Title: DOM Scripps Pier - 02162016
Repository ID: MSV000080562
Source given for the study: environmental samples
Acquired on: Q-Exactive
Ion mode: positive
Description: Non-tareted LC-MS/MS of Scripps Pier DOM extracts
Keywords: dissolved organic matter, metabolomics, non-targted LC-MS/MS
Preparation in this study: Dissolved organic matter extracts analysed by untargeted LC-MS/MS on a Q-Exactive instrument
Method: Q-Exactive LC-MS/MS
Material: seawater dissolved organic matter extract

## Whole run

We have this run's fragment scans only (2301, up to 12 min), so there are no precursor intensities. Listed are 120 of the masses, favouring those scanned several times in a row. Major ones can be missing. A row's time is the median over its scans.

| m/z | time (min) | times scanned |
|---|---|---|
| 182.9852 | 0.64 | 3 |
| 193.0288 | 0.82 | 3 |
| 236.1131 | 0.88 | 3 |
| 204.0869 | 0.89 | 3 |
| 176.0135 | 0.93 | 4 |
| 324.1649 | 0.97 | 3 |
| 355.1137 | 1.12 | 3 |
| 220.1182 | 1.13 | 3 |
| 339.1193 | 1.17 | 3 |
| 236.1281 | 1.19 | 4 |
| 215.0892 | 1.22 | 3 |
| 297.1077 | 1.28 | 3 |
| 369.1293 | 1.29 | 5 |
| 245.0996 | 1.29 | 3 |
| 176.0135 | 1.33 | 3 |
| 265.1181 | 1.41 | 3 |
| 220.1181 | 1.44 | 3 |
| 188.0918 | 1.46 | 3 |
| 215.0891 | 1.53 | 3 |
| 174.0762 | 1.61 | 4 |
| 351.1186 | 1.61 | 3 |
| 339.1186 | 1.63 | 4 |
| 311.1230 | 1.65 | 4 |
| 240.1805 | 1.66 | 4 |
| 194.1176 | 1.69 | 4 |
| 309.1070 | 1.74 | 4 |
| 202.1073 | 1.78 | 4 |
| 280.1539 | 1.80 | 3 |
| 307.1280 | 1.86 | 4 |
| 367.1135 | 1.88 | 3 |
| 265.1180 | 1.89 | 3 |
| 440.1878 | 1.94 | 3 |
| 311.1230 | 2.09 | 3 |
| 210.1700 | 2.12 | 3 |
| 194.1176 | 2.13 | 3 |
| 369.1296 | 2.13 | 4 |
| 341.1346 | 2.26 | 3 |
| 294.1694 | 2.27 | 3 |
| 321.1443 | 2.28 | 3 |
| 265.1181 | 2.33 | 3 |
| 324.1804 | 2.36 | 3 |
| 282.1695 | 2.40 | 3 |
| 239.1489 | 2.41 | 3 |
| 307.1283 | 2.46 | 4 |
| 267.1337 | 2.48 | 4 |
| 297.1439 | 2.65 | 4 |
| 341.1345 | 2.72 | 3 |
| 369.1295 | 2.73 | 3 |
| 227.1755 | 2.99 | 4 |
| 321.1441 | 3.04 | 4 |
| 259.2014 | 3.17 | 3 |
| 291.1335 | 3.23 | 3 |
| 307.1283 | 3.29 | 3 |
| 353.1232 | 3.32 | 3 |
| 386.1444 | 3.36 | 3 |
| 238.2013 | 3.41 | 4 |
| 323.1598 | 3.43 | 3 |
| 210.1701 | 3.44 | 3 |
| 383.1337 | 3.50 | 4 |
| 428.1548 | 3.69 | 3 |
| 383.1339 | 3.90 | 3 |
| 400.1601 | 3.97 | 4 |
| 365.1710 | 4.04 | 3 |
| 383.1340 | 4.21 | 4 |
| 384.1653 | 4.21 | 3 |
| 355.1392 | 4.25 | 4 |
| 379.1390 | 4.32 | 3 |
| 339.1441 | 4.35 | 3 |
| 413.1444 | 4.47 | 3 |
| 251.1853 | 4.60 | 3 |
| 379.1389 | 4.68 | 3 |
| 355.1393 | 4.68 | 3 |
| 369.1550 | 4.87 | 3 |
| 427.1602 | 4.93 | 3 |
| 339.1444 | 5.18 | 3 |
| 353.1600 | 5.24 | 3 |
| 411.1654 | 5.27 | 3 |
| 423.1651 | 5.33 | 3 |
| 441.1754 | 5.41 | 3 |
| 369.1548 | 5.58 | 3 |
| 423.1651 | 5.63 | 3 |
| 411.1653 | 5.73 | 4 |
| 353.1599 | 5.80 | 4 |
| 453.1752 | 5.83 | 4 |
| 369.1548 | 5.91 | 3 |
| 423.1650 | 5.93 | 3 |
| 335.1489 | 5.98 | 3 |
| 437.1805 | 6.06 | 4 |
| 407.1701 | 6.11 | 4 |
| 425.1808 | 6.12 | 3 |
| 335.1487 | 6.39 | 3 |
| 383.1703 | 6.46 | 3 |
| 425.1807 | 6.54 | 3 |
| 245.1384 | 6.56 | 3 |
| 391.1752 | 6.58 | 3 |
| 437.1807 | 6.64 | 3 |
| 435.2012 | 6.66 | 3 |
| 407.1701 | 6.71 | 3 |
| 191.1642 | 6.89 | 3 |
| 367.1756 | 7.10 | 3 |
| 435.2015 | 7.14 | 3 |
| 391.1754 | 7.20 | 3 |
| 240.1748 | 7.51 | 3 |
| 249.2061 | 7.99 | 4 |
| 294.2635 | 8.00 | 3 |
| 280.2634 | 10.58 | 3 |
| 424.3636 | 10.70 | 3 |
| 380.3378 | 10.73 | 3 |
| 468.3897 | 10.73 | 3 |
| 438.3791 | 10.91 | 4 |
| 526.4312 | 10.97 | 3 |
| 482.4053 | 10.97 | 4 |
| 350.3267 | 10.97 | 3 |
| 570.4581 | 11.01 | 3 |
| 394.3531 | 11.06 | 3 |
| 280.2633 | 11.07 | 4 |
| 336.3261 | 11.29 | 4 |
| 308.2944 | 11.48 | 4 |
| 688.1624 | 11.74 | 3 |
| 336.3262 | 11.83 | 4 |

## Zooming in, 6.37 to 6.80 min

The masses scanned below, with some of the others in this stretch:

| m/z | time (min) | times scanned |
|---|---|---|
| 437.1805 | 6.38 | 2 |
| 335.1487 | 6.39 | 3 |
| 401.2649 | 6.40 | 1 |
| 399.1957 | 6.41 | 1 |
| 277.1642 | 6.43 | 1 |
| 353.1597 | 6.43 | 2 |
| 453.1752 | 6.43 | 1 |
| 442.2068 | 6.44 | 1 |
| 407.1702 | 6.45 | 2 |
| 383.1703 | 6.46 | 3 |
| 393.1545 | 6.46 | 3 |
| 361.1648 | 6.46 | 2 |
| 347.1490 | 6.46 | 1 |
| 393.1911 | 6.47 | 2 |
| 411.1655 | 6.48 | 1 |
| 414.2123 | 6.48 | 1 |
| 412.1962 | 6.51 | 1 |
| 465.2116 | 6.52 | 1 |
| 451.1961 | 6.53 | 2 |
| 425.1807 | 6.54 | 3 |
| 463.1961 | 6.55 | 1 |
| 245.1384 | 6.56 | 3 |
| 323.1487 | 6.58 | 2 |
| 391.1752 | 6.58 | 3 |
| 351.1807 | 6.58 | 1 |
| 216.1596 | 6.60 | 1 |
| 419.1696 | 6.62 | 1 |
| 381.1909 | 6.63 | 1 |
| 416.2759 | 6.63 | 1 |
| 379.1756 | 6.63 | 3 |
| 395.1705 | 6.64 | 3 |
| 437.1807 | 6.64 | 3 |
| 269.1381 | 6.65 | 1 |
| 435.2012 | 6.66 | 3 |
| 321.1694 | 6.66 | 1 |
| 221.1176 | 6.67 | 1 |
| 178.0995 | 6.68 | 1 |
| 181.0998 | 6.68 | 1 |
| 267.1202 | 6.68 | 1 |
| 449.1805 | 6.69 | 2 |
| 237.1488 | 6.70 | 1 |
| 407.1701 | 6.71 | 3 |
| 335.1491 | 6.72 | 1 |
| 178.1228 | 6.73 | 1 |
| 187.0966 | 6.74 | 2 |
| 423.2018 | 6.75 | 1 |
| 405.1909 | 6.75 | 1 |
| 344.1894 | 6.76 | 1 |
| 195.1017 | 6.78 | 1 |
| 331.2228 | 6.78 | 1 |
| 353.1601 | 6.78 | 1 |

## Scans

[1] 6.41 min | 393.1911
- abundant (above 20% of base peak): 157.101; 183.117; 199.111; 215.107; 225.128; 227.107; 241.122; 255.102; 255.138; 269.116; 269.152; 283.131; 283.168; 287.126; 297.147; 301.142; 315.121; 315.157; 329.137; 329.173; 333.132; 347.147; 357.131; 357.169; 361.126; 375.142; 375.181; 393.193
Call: Ion formula C21H29O7+; adduct and structure open. This scan alone may not settle the call.

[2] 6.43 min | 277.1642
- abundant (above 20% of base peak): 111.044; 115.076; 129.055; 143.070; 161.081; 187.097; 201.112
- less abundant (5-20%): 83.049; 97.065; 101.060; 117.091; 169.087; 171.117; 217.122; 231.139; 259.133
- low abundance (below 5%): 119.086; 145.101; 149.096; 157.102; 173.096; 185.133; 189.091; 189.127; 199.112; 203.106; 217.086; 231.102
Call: Ion C13H25O6+, likely [M+H]+ of C13H24O6; structure open. Confidence 0.84.
Peak assignments: 201.112 = C10H17O4+ (C3H8O2 lost) | 187.097 = C9H15O4+ (C4H10O2 lost) | 161.081 = C7H13O4+ (C6H12O2 lost) | 143.070 = C7H11O3+ (C6H14O3 lost) | 129.055 = C6H9O3+ (C7H16O3 lost) | 117.091 = C6H13O2+ (C7H12O4 lost) | 115.076 = C6H11O2+ (C7H14O4 lost) | 111.044 = C6H7O2+ | 101.060 = C5H9O2+ (C8H16O4 lost) | 97.065 = C6H9O+ (C7H16O5 lost) | 83.049 = C5H7O+ (C8H18O5 lost)

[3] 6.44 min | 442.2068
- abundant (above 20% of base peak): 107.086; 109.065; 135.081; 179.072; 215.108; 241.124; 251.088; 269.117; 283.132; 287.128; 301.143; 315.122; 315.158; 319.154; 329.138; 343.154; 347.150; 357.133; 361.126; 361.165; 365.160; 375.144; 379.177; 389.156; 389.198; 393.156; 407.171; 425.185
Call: Ion formula C21H32NO9+; adduct and structure open. Confidence 1.00.
Peak assignments: 407.171 = C21H27O8+ (H2O + NH3 lost) | 393.156 = C20H25O8+ | 375.144 = C20H23O7+ | 365.160 = C19H25O7+ (C2H7NO2 lost) | 361.165 = C20H25O6+ | 357.133 = C20H21O6+ | 347.150 = C19H23O6+ | 343.154 = C20H23O5+ | 329.138 = C19H21O5+ | 319.154 = C18H23O5+ (C3H9NO4 lost) | 315.122 = C18H19O5+ | 301.143 = C18H21O4+ | 283.132 = C18H19O3+ | 241.124 = C16H17O2+ | 135.081 = C9H11O+ | 109.065 = C7H9O+ | 107.086 = C8H11+

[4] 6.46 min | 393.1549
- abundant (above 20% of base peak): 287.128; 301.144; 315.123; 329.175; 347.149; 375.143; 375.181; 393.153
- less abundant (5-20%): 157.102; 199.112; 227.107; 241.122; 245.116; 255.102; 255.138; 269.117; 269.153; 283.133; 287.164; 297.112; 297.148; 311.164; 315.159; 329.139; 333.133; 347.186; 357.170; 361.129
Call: Ion C20H25O8+, likely [M+H]+ of C20H24O8; structure open. Confidence 0.88.
Peak assignments: 393.153 = precursor | 375.143 = C20H23O7+ (H2O lost) | 361.129 = C19H21O7+ (CH4O lost) | 347.149 = C19H23O6+ (CH2O2 lost) | 333.133 = C18H21O6+ (C2H4O2 lost) | 329.139 = C19H21O5+ (CH2O2 + H2O lost) | 315.159 = C19H23O4+ (CH2O4 lost) | 315.123 = C18H19O5+ (C2H6O3 lost) | 301.144 = C18H21O4+ (C2H4O4 lost) | 297.148 = C19H21O3+ (CH4O5 lost) | 297.112 = C18H17O4+ | 287.164 = C18H23O3+ (C2H2O5 lost) | 287.128 = C17H19O4+ (C3H6O4 lost) | 283.133 = C18H19O3+ (C2H6O5 lost) | 269.153 = C18H21O2+ (C2H4O6 lost) | 269.117 = C17H17O3+ (C3H8O5 lost) | 255.138 = C17H19O2+ (C3H6O6 lost) | 255.102 = C16H15O3+ (C4H10O5 lost) | 241.122 = C16H17O2+ (C4H8O6 lost) | 227.107 = C15H15O2+ (C5H10O6 lost) | 199.112 = C14H15O+ (C6H10O7 lost) | 157.102 = C12H13+

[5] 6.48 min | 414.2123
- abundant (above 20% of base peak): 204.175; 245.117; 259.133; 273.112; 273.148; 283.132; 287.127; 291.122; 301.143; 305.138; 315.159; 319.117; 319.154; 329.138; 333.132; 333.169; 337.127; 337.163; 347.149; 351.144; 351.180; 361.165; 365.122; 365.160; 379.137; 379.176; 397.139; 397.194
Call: Ion formula C20H32NO8+; adduct and structure open. Confidence 1.00.
Peak assignments: 379.176 = C20H27O7+ (H2O + NH3 lost) | 365.160 = C19H25O7+ | 361.165 = C20H25O6+ (2 H2O + NH3 lost) | 351.180 = C19H27O6+ (CH5NO2 lost) | 351.144 = C18H23O7+ | 347.149 = C19H23O6+ | 333.169 = C19H25O5+ | 329.138 = C19H21O5+ | 319.154 = C18H23O5+ | 319.117 = C17H19O6+ | 315.159 = C19H23O4+ | 305.138 = C17H21O5+ | 301.143 = C18H21O4+ | 287.127 = C17H19O4+ | 273.148 = C17H21O3+ | 204.175 = C14H22N+

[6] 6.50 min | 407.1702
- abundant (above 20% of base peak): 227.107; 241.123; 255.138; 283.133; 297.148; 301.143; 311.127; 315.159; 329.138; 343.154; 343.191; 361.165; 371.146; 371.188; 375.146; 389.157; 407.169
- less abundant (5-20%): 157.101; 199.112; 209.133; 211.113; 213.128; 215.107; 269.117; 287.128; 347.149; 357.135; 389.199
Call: Ion C21H27O8+, likely [M+H]+ of C21H26O8; structure open. Confidence 0.76.
Peak assignments: 407.169 = precursor | 361.165 = C20H25O6+ (CH2O2 lost) | 357.135 = C20H21O6+ | 347.149 = C19H23O6+ (C2H4O2 lost) | 343.154 = C20H23O5+ (CH2O2 + H2O lost) | 329.138 = C19H21O5+ (C2H6O3 lost) | 315.159 = C19H23O4+ (C2H4O4 lost) | 311.127 = C19H19O4+ | 301.143 = C18H21O4+ (C3H6O4 lost) | 297.148 = C19H21O3+ (C2H6O5 lost) | 287.128 = C17H19O4+ (C4H8O4 lost) | 283.133 = C18H19O3+ (C3H8O5 lost) | 269.117 = C17H17O3+ (C4H10O5 lost) | 255.138 = C17H19O2+ (C4H8O6 lost) | 241.123 = C16H17O2+ (C5H10O6 lost) | 227.107 = C15H15O2+ (C6H12O6 lost) | 215.107 = C14H15O2+ (C7H12O6 lost) | 213.128 = C15H17O+ (C6H10O7 lost) | 209.133 = C16H17+ (C5H10O8 lost) | 199.112 = C14H15O+ | 157.101 = C12H13+

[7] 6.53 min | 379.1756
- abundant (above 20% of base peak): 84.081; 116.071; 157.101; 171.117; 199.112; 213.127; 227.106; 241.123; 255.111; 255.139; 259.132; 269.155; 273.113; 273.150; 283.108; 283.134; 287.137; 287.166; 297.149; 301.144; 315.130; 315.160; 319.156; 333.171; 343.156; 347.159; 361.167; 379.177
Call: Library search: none. No confident formula. Precursor loses CH2O2 to 333.171, C2H4O2 to 319.156, CH2O2 + H2O to 315.160, C6H12O6 to 199.112. Fragments with one fitting formula: 171.117 C13H15+, 157.101 C12H13+, 116.071 C5H10NO2+, 84.081 C5H10N+.

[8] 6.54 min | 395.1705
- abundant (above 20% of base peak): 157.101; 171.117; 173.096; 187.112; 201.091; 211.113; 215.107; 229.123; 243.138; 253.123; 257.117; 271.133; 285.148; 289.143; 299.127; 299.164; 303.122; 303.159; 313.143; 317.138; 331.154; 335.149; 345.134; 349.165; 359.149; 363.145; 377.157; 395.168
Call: Ion C20H27O8+, likely [M+H]+ of C20H26O8; structure open. Confidence 0.97.
Peak assignments: 395.168 = precursor | 363.145 = C19H23O7+ (CH4O lost) | 359.149 = C20H23O6+ (2 H2O lost) | 349.165 = C19H25O6+ (CH2O2 lost) | 345.134 = C19H21O6+ | 335.149 = C18H23O6+ (C2H4O2 lost) | 331.154 = C19H23O5+ (CH2O2 + H2O lost) | 317.138 = C18H21O5+ (C2H6O3 lost) | 313.143 = C19H21O4+ | 303.159 = C18H23O4+ (C2H4O4 lost) | 303.122 = C17H19O5+ (C3H8O3 lost) | 299.164 = C19H23O3+ (CH4O5 lost) | 299.127 = C18H19O4+ | 289.143 = C17H21O4+ (C3H6O4 lost) | 285.148 = C18H21O3+ (C2H6O5 lost) | 271.133 = C17H19O3+ (C3H8O5 lost) | 257.117 = C16H17O3+ (C4H10O5 lost) | 253.123 = C17H17O2+ | 243.138 = C16H19O2+ (C4H8O6 lost) | 229.123 = C15H17O2+ (C5H10O6 lost) | 215.107 = C14H15O2+ (C6H12O6 lost) | 211.113 = C15H15O+ (C5H12O7 lost) | 201.091 = C13H13O2+ (C7H14O6 lost) | 187.112 = C13H15O+ | 173.096 = C12H13O+ | 171.117 = C13H15+ | 157.101 = C12H13+

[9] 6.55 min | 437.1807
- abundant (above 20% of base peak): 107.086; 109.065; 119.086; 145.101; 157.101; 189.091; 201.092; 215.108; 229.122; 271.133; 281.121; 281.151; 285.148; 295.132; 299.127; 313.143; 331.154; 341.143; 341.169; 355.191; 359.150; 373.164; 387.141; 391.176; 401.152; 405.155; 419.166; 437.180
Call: Ion C22H29O9+, likely [M+H]+ of C22H28O9; structure open. This scan alone may not settle the call. Confidence 0.85.
Peak assignments: 437.180 = precursor | 405.155 = C21H25O8+ (CH4O lost) | 391.176 = C21H27O7+ (CH2O2 lost) | 373.164 = C21H25O6+ (CH2O2 + H2O lost) | 359.150 = C20H23O6+ (C2H6O3 lost) | 331.154 = C19H23O5+ (C3H6O4 lost) | 313.143 = C19H21O4+ (C3H8O5 lost) | 295.132 = C19H19O3+ | 285.148 = C18H21O3+ (C4H8O6 lost) | 271.133 = C17H19O3+ (C5H10O6 lost) | 229.122 = C15H17O2+ | 215.108 = C14H15O2+ | 201.092 = C13H13O2+ | 189.091 = C12H13O2+ | 157.101 = C12H13+ | 145.101 = C11H13+ | 119.086 = C9H11+ | 109.065 = C7H9O+ | 107.086 = C8H11+

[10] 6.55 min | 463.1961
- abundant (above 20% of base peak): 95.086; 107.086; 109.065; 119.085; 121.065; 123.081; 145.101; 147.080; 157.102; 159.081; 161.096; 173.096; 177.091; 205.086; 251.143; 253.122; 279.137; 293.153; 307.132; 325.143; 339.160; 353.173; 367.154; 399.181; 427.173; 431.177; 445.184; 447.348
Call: Ion formula probably C24H31O9+. Confidence 0.78.
Peak assignments: 399.181 = C23H27O6+ (CH2O2 + H2O lost) | 367.154 = C22H23O5+ | 339.160 = C21H23O4+ (C3H8O5 lost) | 325.143 = C20H21O4+ (C4H10O5 lost) | 293.153 = C20H21O2+ (C4H10O7 lost) | 253.122 = C17H17O2+ | 251.143 = C18H19O+ | 205.086 = C12H13O3+ | 177.091 = C11H13O2+ | 173.096 = C12H13O+ | 161.096 = C11H13O+ | 159.081 = C11H11O+ | 157.102 = C12H13+ | 147.080 = C10H11O+ | 145.101 = C11H13+ | 123.081 = C8H11O+ | 121.065 = C8H9O+ | 119.085 = C9H11+ | 109.065 = C7H9O+ | 107.086 = C8H11+ | 95.086 = C7H11+

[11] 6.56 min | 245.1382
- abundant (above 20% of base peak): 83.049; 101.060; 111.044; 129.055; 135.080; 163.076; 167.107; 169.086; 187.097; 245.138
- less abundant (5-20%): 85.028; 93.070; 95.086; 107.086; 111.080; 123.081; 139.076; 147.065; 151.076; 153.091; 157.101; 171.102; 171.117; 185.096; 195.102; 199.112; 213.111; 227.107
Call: Ion formula C12H21O5+; adduct and structure open. Confidence 0.92.
Peak assignments: 245.138 = precursor | 195.102 = C11H15O3+ | 187.097 = C9H15O4+ (C3H6O lost) | 171.102 = C9H15O3+ (C3H6O2 lost) | 169.086 = C9H13O3+ (C3H8O2 lost) | 167.107 = C10H15O2+ (C2H6O3 lost) | 163.076 = C10H11O2+ | 153.091 = C9H13O2+ (C3H8O3 lost) | 151.076 = C9H11O2+ | 147.065 = C6H11O4+ (C6H10O lost) | 139.076 = C8H11O2+ (C4H10O3 lost) | 135.080 = C9H11O+ | 129.055 = C6H9O3+ (C6H12O2 lost) | 123.081 = C8H11O+ (C4H10O4 lost) | 111.080 = C7H11O+ (C5H10O4 lost) | 111.044 = C6H7O2+ (C6H14O3 lost) | 107.086 = C8H11+ (C4H10O5 lost) | 101.060 = C5H9O2+ (C7H12O3 lost) | 95.086 = C7H11+ (C5H10O5 lost) | 93.070 = C7H9+ (C5H12O5 lost) | 85.028 = C4H5O2+ (C8H16O3 lost) | 83.049 = C5H7O+ (C7H14O4 lost)

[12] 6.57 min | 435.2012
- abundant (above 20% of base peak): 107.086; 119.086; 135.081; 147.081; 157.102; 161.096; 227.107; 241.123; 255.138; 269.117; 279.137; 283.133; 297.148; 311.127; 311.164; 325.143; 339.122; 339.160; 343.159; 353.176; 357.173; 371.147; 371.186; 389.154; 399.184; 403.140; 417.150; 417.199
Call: Ion formula probably C23H31O8+. Confidence 0.66.
Peak assignments: 371.186 = C22H27O5+ (CH2O2 + H2O lost) | 353.176 = C22H25O4+ | 339.160 = C21H23O4+ | 339.122 = C20H19O5+ | 325.143 = C20H21O4+ | 311.164 = C20H23O3+ (C3H8O5 lost) | 283.133 = C18H19O3+ (C5H12O5 lost) | 269.117 = C17H17O3+ (C6H14O5 lost) | 255.138 = C17H19O2+ (C6H12O6 lost) | 241.123 = C16H17O2+ (C7H14O6 lost) | 227.107 = C15H15O2+ | 161.096 = C11H13O+ | 157.102 = C12H13+ | 147.081 = C10H11O+ | 135.081 = C9H11O+ | 119.086 = C9H11+ | 107.086 = C8H11+

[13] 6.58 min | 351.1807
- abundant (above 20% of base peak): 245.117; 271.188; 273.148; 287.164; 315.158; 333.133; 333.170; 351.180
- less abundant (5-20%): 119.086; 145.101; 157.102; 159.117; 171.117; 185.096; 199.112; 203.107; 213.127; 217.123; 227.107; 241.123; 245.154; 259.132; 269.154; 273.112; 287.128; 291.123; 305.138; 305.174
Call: Ion C19H27O6+, likely [M+H]+ of C19H26O6; structure open. Confidence 0.74.
Peak assignments: 351.180 = precursor | 333.170 = C19H25O5+ (H2O lost) | 315.158 = C19H23O4+ (2 H2O lost) | 305.174 = C18H25O4+ (CH2O2 lost) | 305.138 = C17H21O5+ (C2H6O lost) | 291.123 = C16H19O5+ (C3H8O lost) | 287.164 = C18H23O3+ (CH2O2 + H2O lost) | 287.128 = C17H19O4+ | 273.148 = C17H21O3+ (C2H6O3 lost) | 273.112 = C16H17O4+ | 269.154 = C18H21O2+ | 259.132 = C16H19O3+ (C3H8O3 lost) | 245.154 = C16H21O2+ (C3H6O4 lost) | 245.117 = C15H17O3+ (C4H10O3 lost) | 241.123 = C16H17O2+ | 217.123 = C14H17O2+ (C5H10O4 lost) | 213.127 = C15H17O+ (C4H10O5 lost) | 203.107 = C13H15O2+ (C6H12O4 lost) | 199.112 = C14H15O+ (C5H12O5 lost) | 185.096 = C13H13O+ (C6H14O5 lost) | 171.117 = C13H15+ (C6H12O6 lost) | 159.117 = C12H15+ (C7H12O6 lost) | 157.102 = C12H13+ (C7H14O6 lost) | 145.101 = C11H13+ | 119.086 = C9H11+

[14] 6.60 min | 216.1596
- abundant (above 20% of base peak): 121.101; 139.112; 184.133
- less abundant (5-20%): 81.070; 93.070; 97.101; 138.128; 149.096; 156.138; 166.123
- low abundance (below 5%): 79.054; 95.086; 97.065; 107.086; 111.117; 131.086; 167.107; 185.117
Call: Ion C11H22NO3+, likely [M+H]+ of C11H21NO3; structure open. Confidence 1.00. Class: Fatty Acyls.
Peak assignments: 184.133 = C10H18NO2+ (CH4O lost) | 166.123 = C10H16NO+ | 156.138 = C9H18NO+ (C2H4O2 lost) | 149.096 = C10H13O+ | 139.112 = C9H15O+ (C2H7NO2 lost) | 138.128 = C9H16N+ (C2H6O3 lost) | 121.101 = C9H13+ | 111.117 = C8H15+ (C3H7NO3 lost) | 97.101 = C7H13+ (C4H9NO3 lost) | 93.070 = C7H9+ | 81.070 = C6H9+ (C5H13NO3 lost)

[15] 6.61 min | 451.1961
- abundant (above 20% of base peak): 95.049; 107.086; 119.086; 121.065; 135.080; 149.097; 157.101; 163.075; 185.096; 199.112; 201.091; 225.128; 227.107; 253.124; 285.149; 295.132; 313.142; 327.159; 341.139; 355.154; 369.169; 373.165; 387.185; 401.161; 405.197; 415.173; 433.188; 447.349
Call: Ion C23H31O9+, likely [M+H]+ of C23H30O9; structure open. Confidence 0.80.
Peak assignments: 433.188 = C23H29O8+ (H2O lost) | 401.161 = C22H25O7+ | 373.165 = C21H25O6+ (C2H6O3 lost) | 369.169 = C22H25O5+ | 355.154 = C21H23O5+ | 341.139 = C20H21O5+ | 327.159 = C20H23O4+ (C3H8O5 lost) | 285.149 = C18H21O3+ (C5H10O6 lost) | 227.107 = C15H15O2+ | 225.128 = C16H17O+ | 201.091 = C13H13O2+ | 199.112 = C14H15O+ | 185.096 = C13H13O+ | 163.075 = C10H11O2+ | 157.101 = C12H13+ | 149.097 = C10H13O+ | 135.080 = C9H11O+ | 121.065 = C8H9O+ | 119.086 = C9H11+ | 107.086 = C8H11+ | 95.049 = C6H7O+

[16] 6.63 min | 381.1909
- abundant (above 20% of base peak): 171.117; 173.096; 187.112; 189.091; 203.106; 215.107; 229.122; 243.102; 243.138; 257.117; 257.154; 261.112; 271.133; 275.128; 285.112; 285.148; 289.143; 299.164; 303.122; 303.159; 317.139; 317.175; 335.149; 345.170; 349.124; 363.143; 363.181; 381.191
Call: Ion C20H29O7+, likely [M+H]+ of C20H28O7; structure open. Confidence 0.89.
Peak assignments: 381.191 = precursor | 363.181 = C20H27O6+ (H2O lost) | 345.170 = C20H25O5+ (2 H2O lost) | 335.149 = C18H23O6+ (C2H6O lost) | 317.175 = C19H25O4+ (CH2O2 + H2O lost) | 317.139 = C18H21O5+ | 303.159 = C18H23O4+ (C2H6O3 lost) | 303.122 = C17H19O5+ | 299.164 = C19H23O3+ | 289.143 = C17H21O4+ (C3H8O3 lost) | 285.148 = C18H21O3+ | 285.112 = C17H17O4+ | 275.128 = C16H19O4+ (C4H10O3 lost) | 271.133 = C17H19O3+ | 261.112 = C15H17O4+ (C5H12O3 lost) | 257.154 = C17H21O2+ (C3H8O5 lost) | 243.138 = C16H19O2+ (C4H10O5 lost) | 229.122 = C15H17O2+ (C5H12O5 lost) | 215.107 = C14H15O2+ (C6H14O5 lost) | 203.106 = C13H15O2+ (C7H14O5 lost) | 189.091 = C12H13O2+ (C8H16O5 lost) | 187.112 = C13H15O+ (C7H14O6 lost) | 173.096 = C12H13O+ | 171.117 = C13H15+

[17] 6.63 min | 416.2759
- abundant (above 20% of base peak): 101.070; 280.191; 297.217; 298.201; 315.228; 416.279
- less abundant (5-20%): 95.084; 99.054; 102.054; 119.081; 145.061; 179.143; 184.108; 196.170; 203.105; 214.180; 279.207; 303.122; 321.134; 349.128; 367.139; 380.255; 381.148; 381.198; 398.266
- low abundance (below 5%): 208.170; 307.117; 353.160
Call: Ion C20H38N3O6+, likely [M+H]+ of C20H37N3O6; structure open. Confidence 0.84.
Peak assignments: 416.279 = precursor | 398.266 = C20H36N3O5+ (H2O lost) | 380.255 = C20H34N3O4+ (2 H2O lost) | 315.228 = C16H31N2O4+ (C4H7NO2 lost) | 298.201 = C16H28NO4+ (C4H10N2O2 lost) | 297.217 = C16H29N2O3+ (C4H9NO3 lost) | 280.191 = C16H26NO3+ (C4H12N2O3 lost) | 279.207 = C16H27N2O2+ (C4H11NO4 lost) | 214.180 = C12H24NO2+ | 208.170 = C13H22NO+ | 196.170 = C12H22NO+ | 184.108 = C8H14N3O2+ | 179.143 = C12H19O+ | 145.061 = C5H9N2O3+ | 119.081 = C4H11N2O2+

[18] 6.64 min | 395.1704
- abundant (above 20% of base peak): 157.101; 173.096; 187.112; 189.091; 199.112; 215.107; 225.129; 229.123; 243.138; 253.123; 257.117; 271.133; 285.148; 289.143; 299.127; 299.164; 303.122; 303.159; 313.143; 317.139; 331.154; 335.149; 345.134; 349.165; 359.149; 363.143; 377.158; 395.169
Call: Ion C20H27O8+, likely [M+H]+ of C20H26O8; structure open. Confidence 0.95.
Peak assignments: 395.169 = precursor | 363.143 = C19H23O7+ (CH4O lost) | 359.149 = C20H23O6+ (2 H2O lost) | 349.165 = C19H25O6+ (CH2O2 lost) | 345.134 = C19H21O6+ | 335.149 = C18H23O6+ (C2H4O2 lost) | 331.154 = C19H23O5+ (CH2O2 + H2O lost) | 317.139 = C18H21O5+ (C2H6O3 lost) | 313.143 = C19H21O4+ | 303.159 = C18H23O4+ (C2H4O4 lost) | 303.122 = C17H19O5+ (C3H8O3 lost) | 299.164 = C19H23O3+ (CH4O5 lost) | 299.127 = C18H19O4+ | 289.143 = C17H21O4+ (C3H6O4 lost) | 285.148 = C18H21O3+ (C2H6O5 lost) | 271.133 = C17H19O3+ (C3H8O5 lost) | 257.117 = C16H17O3+ (C4H10O5 lost) | 253.123 = C17H17O2+ | 243.138 = C16H19O2+ (C4H8O6 lost) | 229.123 = C15H17O2+ (C5H10O6 lost) | 225.129 = C16H17O+ (C4H10O7 lost) | 215.107 = C14H15O2+ (C6H12O6 lost) | 199.112 = C14H15O+ (C6H12O7 lost) | 189.091 = C12H13O2+ | 187.112 = C13H15O+ | 173.096 = C12H13O+ | 157.101 = C12H13+

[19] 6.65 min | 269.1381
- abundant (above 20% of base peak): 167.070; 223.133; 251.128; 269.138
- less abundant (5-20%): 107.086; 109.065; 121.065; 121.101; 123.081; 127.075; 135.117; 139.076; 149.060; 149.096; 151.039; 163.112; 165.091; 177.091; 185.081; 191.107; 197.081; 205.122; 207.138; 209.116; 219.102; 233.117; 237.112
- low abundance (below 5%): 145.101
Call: Ion formula C14H21O5+; adduct and structure open. Confidence 1.00.
Peak assignments: 269.138 = precursor | 251.128 = C14H19O4+ (H2O lost) | 237.112 = C13H17O4+ (CH4O lost) | 233.117 = C14H17O3+ (2 H2O lost) | 223.133 = C13H19O3+ (CH2O2 lost) | 219.102 = C13H15O3+ | 207.138 = C13H19O2+ (CH2O3 lost) | 205.122 = C13H17O2+ (CH2O2 + H2O lost) | 197.081 = C10H13O4+ (C4H8O lost) | 191.107 = C12H15O2+ (C2H6O3 lost) | 185.081 = C9H13O4+ (C5H8O lost) | 177.091 = C11H13O2+ (C3H8O3 lost) | 167.070 = C9H11O3+ (C5H10O2 lost) | 165.091 = C10H13O2+ (C4H8O3 lost) | 163.112 = C11H15O+ (C3H6O4 lost) | 151.039 = C8H7O3+ (C6H14O2 lost) | 149.096 = C10H13O+ (C4H8O4 lost) | 149.060 = C9H9O2+ (C5H12O3 lost) | 145.101 = C11H13+ (C3H8O5 lost) | 139.076 = C8H11O2+ (C6H10O3 lost) | 135.117 = C10H15+ (C4H6O5 lost) | 127.075 = C7H11O2+ (C7H10O3 lost) | 123.081 = C8H11O+ (C6H10O4 lost) | 121.101 = C9H13+ (C5H8O5 lost) | 121.065 = C8H9O+ (C6H12O4 lost) | 109.065 = C7H9O+ (C7H12O4 lost) | 107.086 = C8H11+ (C6H10O5 lost)

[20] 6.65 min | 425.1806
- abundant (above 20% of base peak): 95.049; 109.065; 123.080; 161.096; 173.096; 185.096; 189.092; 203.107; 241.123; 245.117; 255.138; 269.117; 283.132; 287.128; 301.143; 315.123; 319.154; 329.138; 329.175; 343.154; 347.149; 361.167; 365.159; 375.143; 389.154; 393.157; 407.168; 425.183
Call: Ion formula C21H29O9+; adduct and structure open. Confidence 1.00.
Peak assignments: 425.183 = precursor | 375.143 = C20H23O7+ | 365.159 = C19H25O7+ (C2H4O2 lost) | 347.149 = C19H23O6+ (C2H6O3 lost) | 343.154 = C20H23O5+ | 329.175 = C20H25O4+ (CH4O5 lost) | 329.138 = C19H21O5+ | 319.154 = C18H23O5+ (C3H6O4 lost) | 315.123 = C18H19O5+ | 301.143 = C18H21O4+ (C3H8O5 lost) | 287.128 = C17H19O4+ (C4H10O5 lost) | 283.132 = C18H19O3+ | 255.138 = C17H19O2+ (C4H10O7 lost) | 245.117 = C15H17O3+ (C6H12O6 lost) | 241.123 = C16H17O2+ (C5H12O7 lost) | 203.107 = C13H15O2+ | 189.092 = C12H13O2+ | 185.096 = C13H13O+ | 173.096 = C12H13O+ | 161.096 = C11H13O+ | 123.080 = C8H11O+ | 109.065 = C7H9O+ | 95.049 = C6H7O+

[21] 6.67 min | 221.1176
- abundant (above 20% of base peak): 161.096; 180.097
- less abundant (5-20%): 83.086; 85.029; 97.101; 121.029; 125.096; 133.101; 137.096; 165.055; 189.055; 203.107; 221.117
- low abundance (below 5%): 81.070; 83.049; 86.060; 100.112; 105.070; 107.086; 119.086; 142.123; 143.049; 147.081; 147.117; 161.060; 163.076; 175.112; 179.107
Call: Ion formula C13H17O3+; adduct and structure open. Some main peaks are unassigned, so the spectrum may be mixed.

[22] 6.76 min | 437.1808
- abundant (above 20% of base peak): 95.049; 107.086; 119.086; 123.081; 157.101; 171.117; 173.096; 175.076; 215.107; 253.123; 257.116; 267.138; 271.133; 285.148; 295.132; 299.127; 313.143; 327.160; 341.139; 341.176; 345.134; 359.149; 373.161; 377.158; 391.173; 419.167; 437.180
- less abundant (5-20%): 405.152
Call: Ion C22H29O9+, likely [M+H]+ of C22H28O9; structure open. Confidence 0.83. Class: Prenol lipids.
Peak assignments: 437.180 = precursor | 359.149 = C20H23O6+ (C2H6O3 lost) | 345.134 = C19H21O6+ (C3H8O3 lost) | 341.176 = C21H25O4+ (CH4O5 lost) | 341.139 = C20H21O5+ | 327.160 = C20H23O4+ (C2H6O5 lost) | 313.143 = C19H21O4+ (C3H8O5 lost) | 299.127 = C18H19O4+ (C4H10O5 lost) | 295.132 = C19H19O3+ | 285.148 = C18H21O3+ (C4H8O6 lost) | 271.133 = C17H19O3+ (C5H10O6 lost) | 267.138 = C18H19O2+ (C4H10O7 lost) | 253.123 = C17H17O2+ (C5H12O7 lost) | 215.107 = C14H15O2+ | 175.076 = C11H11O2+ | 173.096 = C12H13O+ | 171.117 = C13H15+ | 157.101 = C12H13+ | 123.081 = C8H11O+ | 119.086 = C9H11+ | 107.086 = C8H11+ | 95.049 = C6H7O+

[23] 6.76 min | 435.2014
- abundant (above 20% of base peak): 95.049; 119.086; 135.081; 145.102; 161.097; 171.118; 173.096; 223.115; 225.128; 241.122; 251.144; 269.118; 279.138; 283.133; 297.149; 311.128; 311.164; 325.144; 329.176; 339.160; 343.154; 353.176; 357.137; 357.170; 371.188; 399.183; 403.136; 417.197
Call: Ion formula probably C23H31O8+. Confidence 0.78.
Peak assignments: 357.170 = C21H25O5+ (C2H6O3 lost) | 353.176 = C22H25O4+ | 343.154 = C20H23O5+ (C3H8O3 lost) | 339.160 = C21H23O4+ | 329.176 = C20H25O4+ (C3H6O4 lost) | 325.144 = C20H21O4+ | 311.164 = C20H23O3+ (C3H8O5 lost) | 297.149 = C19H21O3+ (C4H10O5 lost) | 283.133 = C18H19O3+ (C5H12O5 lost) | 269.118 = C17H17O3+ (C6H14O5 lost) | 241.122 = C16H17O2+ (C7H14O6 lost) | 225.128 = C16H17O+ | 173.096 = C12H13O+ | 171.118 = C13H15+ | 161.097 = C11H13O+ | 145.102 = C11H13+ | 135.081 = C9H11O+ | 119.086 = C9H11+ | 95.049 = C6H7O+

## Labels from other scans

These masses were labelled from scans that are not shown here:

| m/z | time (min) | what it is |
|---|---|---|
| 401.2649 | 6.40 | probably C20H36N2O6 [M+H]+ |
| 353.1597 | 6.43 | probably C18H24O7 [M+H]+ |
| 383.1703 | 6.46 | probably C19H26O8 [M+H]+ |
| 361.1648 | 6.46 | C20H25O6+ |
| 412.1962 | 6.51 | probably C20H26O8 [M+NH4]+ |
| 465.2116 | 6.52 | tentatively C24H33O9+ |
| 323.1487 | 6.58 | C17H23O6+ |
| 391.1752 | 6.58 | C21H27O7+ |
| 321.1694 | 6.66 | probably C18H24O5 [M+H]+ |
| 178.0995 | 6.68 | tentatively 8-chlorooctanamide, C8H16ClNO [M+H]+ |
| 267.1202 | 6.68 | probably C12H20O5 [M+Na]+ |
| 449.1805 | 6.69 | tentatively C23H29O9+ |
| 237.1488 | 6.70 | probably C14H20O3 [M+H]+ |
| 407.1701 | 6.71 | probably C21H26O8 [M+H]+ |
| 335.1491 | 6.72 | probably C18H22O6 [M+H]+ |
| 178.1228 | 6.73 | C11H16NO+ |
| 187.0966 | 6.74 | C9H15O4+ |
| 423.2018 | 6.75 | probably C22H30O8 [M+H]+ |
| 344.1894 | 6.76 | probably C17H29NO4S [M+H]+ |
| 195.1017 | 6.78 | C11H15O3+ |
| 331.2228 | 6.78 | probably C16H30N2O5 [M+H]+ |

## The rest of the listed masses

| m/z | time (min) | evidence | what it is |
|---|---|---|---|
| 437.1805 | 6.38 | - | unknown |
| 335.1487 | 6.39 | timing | probably [M+H-H2O]+ of the molecule that gives 353.1597 (C18H24O7) |
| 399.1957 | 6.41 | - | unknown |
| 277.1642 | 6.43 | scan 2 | probably C13H24O6 [M+H]+ |
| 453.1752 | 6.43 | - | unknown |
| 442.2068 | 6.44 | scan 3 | C21H32NO9+ |
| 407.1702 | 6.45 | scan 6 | probably C21H26O8 [M+H]+ |
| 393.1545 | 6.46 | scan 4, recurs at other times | probably C20H24O8 [M+H]+ (perhaps background, or a peak's tail) |
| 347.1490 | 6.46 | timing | probably [M+H-2H2O]+ of the molecule that gives 383.1703 (C19H26O8) |
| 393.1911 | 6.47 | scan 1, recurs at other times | probably C21H29O7+ (perhaps background, or a peak's tail) |
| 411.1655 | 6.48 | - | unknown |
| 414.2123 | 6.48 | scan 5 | C20H32NO8+ |
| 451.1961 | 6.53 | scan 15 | probably C23H30O9 [M+H]+ |
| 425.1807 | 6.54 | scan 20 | C21H29O9+ |
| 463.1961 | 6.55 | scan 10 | tentatively C24H31O9+ |
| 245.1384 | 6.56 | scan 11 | C12H21O5+ |
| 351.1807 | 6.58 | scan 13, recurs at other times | probably C19H26O6 [M+H]+ (perhaps background, or a peak's tail) |
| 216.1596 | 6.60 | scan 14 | probably C11H21NO3 [M+H]+ |
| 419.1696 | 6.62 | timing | probably [M+H-H2O]+ of the molecule that gives 437.1807 (C22H28O9) |
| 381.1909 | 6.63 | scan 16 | probably C20H28O7 [M+H]+ |
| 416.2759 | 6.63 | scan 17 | probably C20H37N3O6 [M+H]+ |
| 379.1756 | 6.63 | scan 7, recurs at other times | unknown (perhaps background, or a peak's tail) |
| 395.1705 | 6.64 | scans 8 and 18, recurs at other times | probably C20H26O8 [M+H]+ (perhaps background, or a peak's tail) |
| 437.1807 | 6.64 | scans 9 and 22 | probably C22H28O9 [M+H]+ |
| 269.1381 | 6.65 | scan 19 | C14H21O5+ |
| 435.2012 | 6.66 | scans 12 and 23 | tentatively C23H31O8+ |
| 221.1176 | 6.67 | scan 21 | probably C13H17O3+ (the spectrum may be mixed) |
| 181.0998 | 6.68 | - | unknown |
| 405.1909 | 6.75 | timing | probably [M+H-H2O]+ of the molecule that gives 423.2018 (C22H30O8) |
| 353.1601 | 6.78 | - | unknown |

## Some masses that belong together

- At 6.43 min, 2 masses probably come from one molecule, C18H24O7: 353.1597 [M+H]+ and 335.1487 [M+H-H2O]+.
- At 6.46 min, 2 masses probably come from one molecule, C19H26O8: 383.1703 [M+H]+ and 347.1490 [M+H-2H2O]+.
- At 6.64 min, 2 masses probably come from one molecule, C22H28O9: 437.1807 [M+H]+ and 419.1696 [M+H-H2O]+.
- At 6.75 min, 2 masses probably come from one molecule, C22H30O8: 423.2018 [M+H]+ and 405.1909 [M+H-H2O]+.